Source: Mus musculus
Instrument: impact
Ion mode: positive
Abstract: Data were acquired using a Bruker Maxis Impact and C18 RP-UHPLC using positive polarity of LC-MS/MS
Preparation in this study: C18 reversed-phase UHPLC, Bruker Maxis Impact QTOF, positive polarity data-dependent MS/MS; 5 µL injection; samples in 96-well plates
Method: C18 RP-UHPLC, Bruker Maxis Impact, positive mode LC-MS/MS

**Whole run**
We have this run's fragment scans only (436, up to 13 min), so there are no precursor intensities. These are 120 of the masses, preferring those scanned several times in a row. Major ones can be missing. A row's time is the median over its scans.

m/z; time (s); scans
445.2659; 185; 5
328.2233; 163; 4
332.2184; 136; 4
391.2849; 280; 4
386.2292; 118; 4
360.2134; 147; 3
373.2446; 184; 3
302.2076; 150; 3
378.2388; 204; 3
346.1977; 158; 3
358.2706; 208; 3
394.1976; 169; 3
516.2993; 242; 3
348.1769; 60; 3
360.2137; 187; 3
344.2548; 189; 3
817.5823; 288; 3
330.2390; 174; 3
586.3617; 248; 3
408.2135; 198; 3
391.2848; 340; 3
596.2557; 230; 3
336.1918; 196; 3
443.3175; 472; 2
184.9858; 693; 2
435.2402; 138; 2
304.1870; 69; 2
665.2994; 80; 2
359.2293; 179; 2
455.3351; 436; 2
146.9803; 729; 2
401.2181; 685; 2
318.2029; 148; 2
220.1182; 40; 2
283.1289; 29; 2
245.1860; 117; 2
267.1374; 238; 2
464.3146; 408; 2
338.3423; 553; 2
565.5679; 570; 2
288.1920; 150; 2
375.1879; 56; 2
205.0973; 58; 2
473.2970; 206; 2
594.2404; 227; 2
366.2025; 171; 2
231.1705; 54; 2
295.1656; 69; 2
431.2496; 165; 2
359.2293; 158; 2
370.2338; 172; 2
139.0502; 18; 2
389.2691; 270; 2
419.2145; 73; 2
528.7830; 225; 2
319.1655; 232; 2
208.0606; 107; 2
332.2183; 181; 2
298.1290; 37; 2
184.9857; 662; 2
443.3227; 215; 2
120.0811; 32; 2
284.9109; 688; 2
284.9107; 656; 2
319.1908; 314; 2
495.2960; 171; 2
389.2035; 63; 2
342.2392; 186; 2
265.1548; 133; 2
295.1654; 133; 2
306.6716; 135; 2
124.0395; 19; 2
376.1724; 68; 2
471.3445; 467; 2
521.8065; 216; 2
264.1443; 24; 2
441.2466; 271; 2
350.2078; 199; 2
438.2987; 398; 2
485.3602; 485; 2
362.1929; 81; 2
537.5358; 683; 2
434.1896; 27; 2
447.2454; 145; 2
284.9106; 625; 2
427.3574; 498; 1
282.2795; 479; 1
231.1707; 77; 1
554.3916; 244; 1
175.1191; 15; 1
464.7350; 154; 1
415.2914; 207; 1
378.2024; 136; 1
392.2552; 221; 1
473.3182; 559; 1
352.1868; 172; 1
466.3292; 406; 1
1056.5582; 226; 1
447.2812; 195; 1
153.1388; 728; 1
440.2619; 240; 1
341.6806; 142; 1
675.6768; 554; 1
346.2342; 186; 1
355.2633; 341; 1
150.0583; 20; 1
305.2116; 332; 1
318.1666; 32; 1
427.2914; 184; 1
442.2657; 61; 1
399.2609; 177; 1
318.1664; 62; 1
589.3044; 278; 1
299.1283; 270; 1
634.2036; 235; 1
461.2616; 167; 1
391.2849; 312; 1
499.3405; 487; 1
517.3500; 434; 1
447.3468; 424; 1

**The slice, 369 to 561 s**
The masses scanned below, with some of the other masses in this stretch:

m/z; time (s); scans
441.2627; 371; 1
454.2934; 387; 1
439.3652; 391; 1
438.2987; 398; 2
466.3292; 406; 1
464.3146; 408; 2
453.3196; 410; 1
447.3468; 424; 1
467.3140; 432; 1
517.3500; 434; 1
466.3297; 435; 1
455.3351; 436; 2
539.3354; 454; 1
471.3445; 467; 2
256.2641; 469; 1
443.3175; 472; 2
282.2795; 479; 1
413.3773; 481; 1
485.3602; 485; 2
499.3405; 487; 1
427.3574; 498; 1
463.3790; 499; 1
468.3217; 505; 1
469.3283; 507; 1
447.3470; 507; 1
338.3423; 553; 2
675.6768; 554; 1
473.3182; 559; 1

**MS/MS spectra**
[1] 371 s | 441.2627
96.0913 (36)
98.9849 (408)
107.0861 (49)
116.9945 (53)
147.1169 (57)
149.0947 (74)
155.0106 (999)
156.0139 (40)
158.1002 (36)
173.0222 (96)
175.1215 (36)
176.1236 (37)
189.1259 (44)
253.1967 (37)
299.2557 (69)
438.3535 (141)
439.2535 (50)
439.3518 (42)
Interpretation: Ion formula probably C20H42O8P+. Estimated probability 0.57.
Assigned peaks:
  155.0106 C3H8O5P+
  147.1169 C11H15+
  107.0861 C8H11+
  98.9849 H4O4P+

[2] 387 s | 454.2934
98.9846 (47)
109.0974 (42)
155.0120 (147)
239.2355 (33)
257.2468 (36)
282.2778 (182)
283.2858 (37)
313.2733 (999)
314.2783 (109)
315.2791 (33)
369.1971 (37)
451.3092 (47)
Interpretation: Level 3: LPE 16:0 | C21H44NO7P | [M+H]+.
Assigned peaks:
  313.2733 C19H37O3+
  98.9846 H4O4P+

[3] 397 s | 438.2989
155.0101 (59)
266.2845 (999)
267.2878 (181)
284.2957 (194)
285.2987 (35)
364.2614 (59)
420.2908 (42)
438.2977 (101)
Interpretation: LPE O-16:1, C21H44NO6P, [M+H]+ (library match). Compound class: ether lysophosphatidylethanolamine.
Assigned peaks:
  438.2977 precursor
  364.2614 C18H39NO4P+ (loss of C3H6O2)
  284.2957 C18H38NO+
  266.2845 C18H36N+
  155.0101 C3H8O5P+

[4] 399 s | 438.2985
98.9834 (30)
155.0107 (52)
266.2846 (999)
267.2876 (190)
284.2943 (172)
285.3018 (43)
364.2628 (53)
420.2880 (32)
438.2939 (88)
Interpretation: C21H44NO6P, seen as [M+H]+: LPE O-16:1. Compound class: ether lysophosphatidylethanolamine.
Assigned peaks:
  438.2939 precursor
  420.2880 C21H43NO5P+ (loss of H2O)
  284.2943 C18H38NO+
  266.2846 C18H36N+
  155.0107 C3H8O5P+
  98.9834 H4O4P+

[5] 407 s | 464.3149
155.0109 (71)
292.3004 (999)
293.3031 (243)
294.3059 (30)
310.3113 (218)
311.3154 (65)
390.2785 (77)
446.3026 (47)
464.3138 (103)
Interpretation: Ion C23H47NO6P+, likely [M+H]+ of C23H46NO6P; structure open. Estimated probability 0.99. Class: Glycerophospholipids.
Ranked candidates for C23H46NO6P [M+H]+:
  CCCCCC=CCC=CCCCCCCCCNCCOP(=O)(O)OCC(O)CO (in silico): 14%
  not listed: 86%
Assigned peaks:
  464.3138 precursor
  446.3026 C23H45NO5P+ (loss of H2O)
  310.3113 C20H40NO+
  292.3004 C20H38N+
  155.0109 C3H8O5P+

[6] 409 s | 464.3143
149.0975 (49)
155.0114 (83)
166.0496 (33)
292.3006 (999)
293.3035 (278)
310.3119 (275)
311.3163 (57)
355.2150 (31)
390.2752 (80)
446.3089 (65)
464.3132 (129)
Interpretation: Ion C23H47NO6P+, likely [M+H]+ of C23H46NO6P; structure open. Estimated probability 0.99. Class: Glycerophospholipids.
Ranked candidates for C23H46NO6P [M+H]+:
  CCCCCC=CCC=CCCCCCCCCNCCOP(=O)(O)OCC(O)CO (in silico): 14%
  not listed: 86%
Assigned peaks:
  464.3132 precursor
  292.3006 C20H38N+
  155.0114 C3H8O5P+

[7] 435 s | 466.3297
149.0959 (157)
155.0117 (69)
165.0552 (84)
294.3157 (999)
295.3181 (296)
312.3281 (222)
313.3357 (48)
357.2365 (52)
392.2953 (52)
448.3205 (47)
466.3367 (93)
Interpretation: Ion C23H49NO6P+, likely [M+H]+ of C23H48NO6P; structure open. Estimated probability 0.97. Class: Glycerophospholipids.
Ranked candidates for C23H48NO6P [M+H]+:
  CCCCCCCCC=CCCCCCCCCNCCOP(=O)(O)OCC(O)CO (in silico): 9%
  not listed: 91%
Assigned peaks:
  448.3205 C23H47NO5P+ (loss of H2O)
  294.3157 C20H40N+
  165.0552 C9H9O3+
  149.0959 C10H13O+

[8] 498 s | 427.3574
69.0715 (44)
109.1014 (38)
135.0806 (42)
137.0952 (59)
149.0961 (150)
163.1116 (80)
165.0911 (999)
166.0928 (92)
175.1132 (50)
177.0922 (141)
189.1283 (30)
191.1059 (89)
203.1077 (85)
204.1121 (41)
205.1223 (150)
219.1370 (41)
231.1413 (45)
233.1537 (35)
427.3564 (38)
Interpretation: Ion formula C29H47O2+; adduct and structure open. Estimated probability 0.94. Class: Prenol lipids.
Ranked candidates for C29H46O2 [M+H]+:
  CC(C)=CCCC(C)=CCCC(C)CCCC1(C)CCc2c(C)c(O)c(C)c(C)c2O1: 48%
  not listed: 52%
Assigned peaks:
  427.3564 precursor
  205.1223 C13H17O2+
  203.1077 C13H15O2+
  191.1059 C12H15O2+
  165.0911 C10H13O2+
  163.1116 C11H15O+
  149.0961 C10H13O+
  137.0952 C9H13O+
  135.0806 C9H11O+

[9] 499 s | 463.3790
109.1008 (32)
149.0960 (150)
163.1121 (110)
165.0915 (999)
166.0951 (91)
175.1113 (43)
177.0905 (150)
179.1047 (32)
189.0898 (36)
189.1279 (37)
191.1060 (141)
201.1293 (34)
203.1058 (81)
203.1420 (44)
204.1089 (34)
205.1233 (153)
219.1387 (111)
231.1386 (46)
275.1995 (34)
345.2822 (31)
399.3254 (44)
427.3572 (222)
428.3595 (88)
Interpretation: Ion C29H51O4+, likely [M+H]+ of C29H50O4; structure open. Estimated probability 0.97. Class: Prenol lipids.
Ranked candidates for C29H50O4 [M+H]+:
  Cc1c(C)c2c(c(C)c1O)CCC(C)(CCCC(C)CCCC(C)(O)CCCC(C)(C)O)O2: 22%
  Cc1c(C)c2c(c(C)c1O)CCC(C)(CCCC(C)CC(O)CC(C)CCCC(C)(C)O)O2: 5%
  CC1=C(C)C(=O)C(CCC(C)(O)CCCC(C)CCCC(C)CCCC(C)CO)=C(C)C1=O: 4%
  not listed: 69%
Assigned peaks:
  427.3572 C29H47O2+ (loss of 2 H2O)
  399.3254 C27H43O2+
  231.1386 C15H19O2+
  219.1387 C14H19O2+
  205.1233 C13H17O2+
  203.1058 C13H15O2+
  191.1060 C12H15O2+
  177.0905 C11H13O2+
  175.1113 C12H15O+
  165.0915 C10H13O2+
  163.1121 C11H15O+
  149.0960 C10H13O+

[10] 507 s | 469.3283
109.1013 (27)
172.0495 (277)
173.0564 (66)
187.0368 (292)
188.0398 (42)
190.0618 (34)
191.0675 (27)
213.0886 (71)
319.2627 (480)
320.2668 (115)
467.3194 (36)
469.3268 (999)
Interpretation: Ion C28H46NaO4+, likely [M+Na]+ of C28H46O4; structure open. Estimated probability 0.91. Class: Prenol lipids. Another ion of the same compound would help confirm this.
Assigned peaks:
  319.2627 C21H35O2+
  213.0886 C12H14NaO2+
  191.0675 C9H12NaO3+
  187.0368 C9H8NaO3+
  173.0564 C9H10NaO2+
  172.0495 C9H9NaO2+•
  109.1013 C8H13+

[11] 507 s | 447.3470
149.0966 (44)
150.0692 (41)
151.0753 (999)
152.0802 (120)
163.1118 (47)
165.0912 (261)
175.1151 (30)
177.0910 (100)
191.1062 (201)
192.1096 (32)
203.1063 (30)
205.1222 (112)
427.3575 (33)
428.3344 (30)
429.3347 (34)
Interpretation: Appears at about the same time as scan 10, and together they fit one molecule, C28H46O4, as [M+Na]+ there and [M+H]+ here. So this ion is probably C28H47O4+.
Assigned peaks:
  205.1222 C13H17O2+
  191.1062 C12H15O2+
  177.0910 C11H13O2+
  165.0912 C10H13O2+
  163.1118 C11H15O+
  151.0753 C9H11O2+
  149.0966 C10H13O+

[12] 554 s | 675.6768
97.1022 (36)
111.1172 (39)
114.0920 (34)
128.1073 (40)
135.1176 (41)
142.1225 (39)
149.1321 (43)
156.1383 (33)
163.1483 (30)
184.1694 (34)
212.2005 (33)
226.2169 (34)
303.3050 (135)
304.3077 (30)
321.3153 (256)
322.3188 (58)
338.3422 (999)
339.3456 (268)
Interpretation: Ion formula C44H87N2O2+; adduct and structure open. Estimated probability 1.00. Class: Fatty Acyls.
Assigned peaks:
  338.3422 C22H44NO+
  321.3153 C22H41O+
  303.3050 C22H39+
  149.1321 C11H17+
  135.1176 C10H15+

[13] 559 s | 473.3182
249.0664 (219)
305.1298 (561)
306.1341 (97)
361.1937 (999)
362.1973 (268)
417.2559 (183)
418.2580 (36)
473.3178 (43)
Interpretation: Ion C29H46O3P+, likely [M+H]+ of C29H45O3P; structure open. Estimated probability 0.94. Class: Benzene and substituted derivatives.
Ranked candidates for C29H45O3P [M+H]+:
  CC(C)(C)c1ccc(OP(C)(=O)Oc2ccc(C(C)(C)C)cc2C(C)(C)C)c(C(C)(C)C)c1: 25%
  bis(2,4-ditert-butylphenyl) methyl phosphite, COP(Oc1ccc(C(C)(C)C)cc1C(C)(C)C)Oc1ccc(C(C)(C)C)cc1C(C)(C)C: 14%
  Cc1cc(C(C)(C)C)c(OP(O)Oc2ccc(C(C)(C)C)cc2C(C)(C)C)c(C(C)(C)C)c1: 11%
  not listed: 50%
Assigned peaks:
  473.3178 precursor
  417.2559 C25H38O3P+ (loss of C4H8)
  361.1937 C21H30O3P+
  305.1298 C17H22O3P+

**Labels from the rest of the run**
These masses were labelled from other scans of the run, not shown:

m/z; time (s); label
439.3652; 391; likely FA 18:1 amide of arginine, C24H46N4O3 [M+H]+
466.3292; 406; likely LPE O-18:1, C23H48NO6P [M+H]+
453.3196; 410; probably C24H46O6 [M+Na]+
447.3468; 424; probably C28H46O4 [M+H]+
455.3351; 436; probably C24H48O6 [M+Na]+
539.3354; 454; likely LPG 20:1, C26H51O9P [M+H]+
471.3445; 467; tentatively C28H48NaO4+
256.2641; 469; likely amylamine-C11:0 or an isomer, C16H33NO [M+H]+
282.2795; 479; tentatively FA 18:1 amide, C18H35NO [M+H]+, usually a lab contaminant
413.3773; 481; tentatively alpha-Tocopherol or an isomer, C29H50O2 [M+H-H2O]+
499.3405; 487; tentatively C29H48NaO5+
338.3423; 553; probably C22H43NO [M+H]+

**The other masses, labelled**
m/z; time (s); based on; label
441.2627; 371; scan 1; tentatively C20H42O8P+
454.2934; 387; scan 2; LPE 16:0, C21H44NO7P [M+H]+
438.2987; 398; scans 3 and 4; putatively LPE O-16:1, C21H44NO6P [M+H]+
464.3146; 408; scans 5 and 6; probably C23H46NO6P [M+H]+
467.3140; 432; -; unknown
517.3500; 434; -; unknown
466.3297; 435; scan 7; probably C23H48NO6P [M+H]+
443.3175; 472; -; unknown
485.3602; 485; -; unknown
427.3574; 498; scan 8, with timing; probably [M+H-2H2O]+ of the molecule that gives 463.3790 (C29H50O4)
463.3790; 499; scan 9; probably C29H50O4 [M+H]+
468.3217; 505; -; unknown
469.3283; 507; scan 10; probably C28H46O4 [M+Na]+
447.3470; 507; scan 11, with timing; probably [M+H]+ of the molecule that gives 469.3283 (C28H46O4)
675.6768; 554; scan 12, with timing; probably [2M+H]+ of the molecule that gives 338.3423 (C22H43NO)
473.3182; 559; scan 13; probably C29H45O3P [M+H]+

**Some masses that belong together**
- At 499 s, 2 masses probably come from one molecule, C29H50O4: 463.3790 [M+H]+ and 427.3574 [M+H-2H2O]+.
- At 507 s, 2 masses probably come from one molecule, C28H46O4: 469.3283 [M+Na]+ and 447.3470 [M+H]+.
- At 553 s, 2 masses probably come from one molecule, C22H43NO: 338.3423 [M+H]+ and 675.6768 [2M+H]+.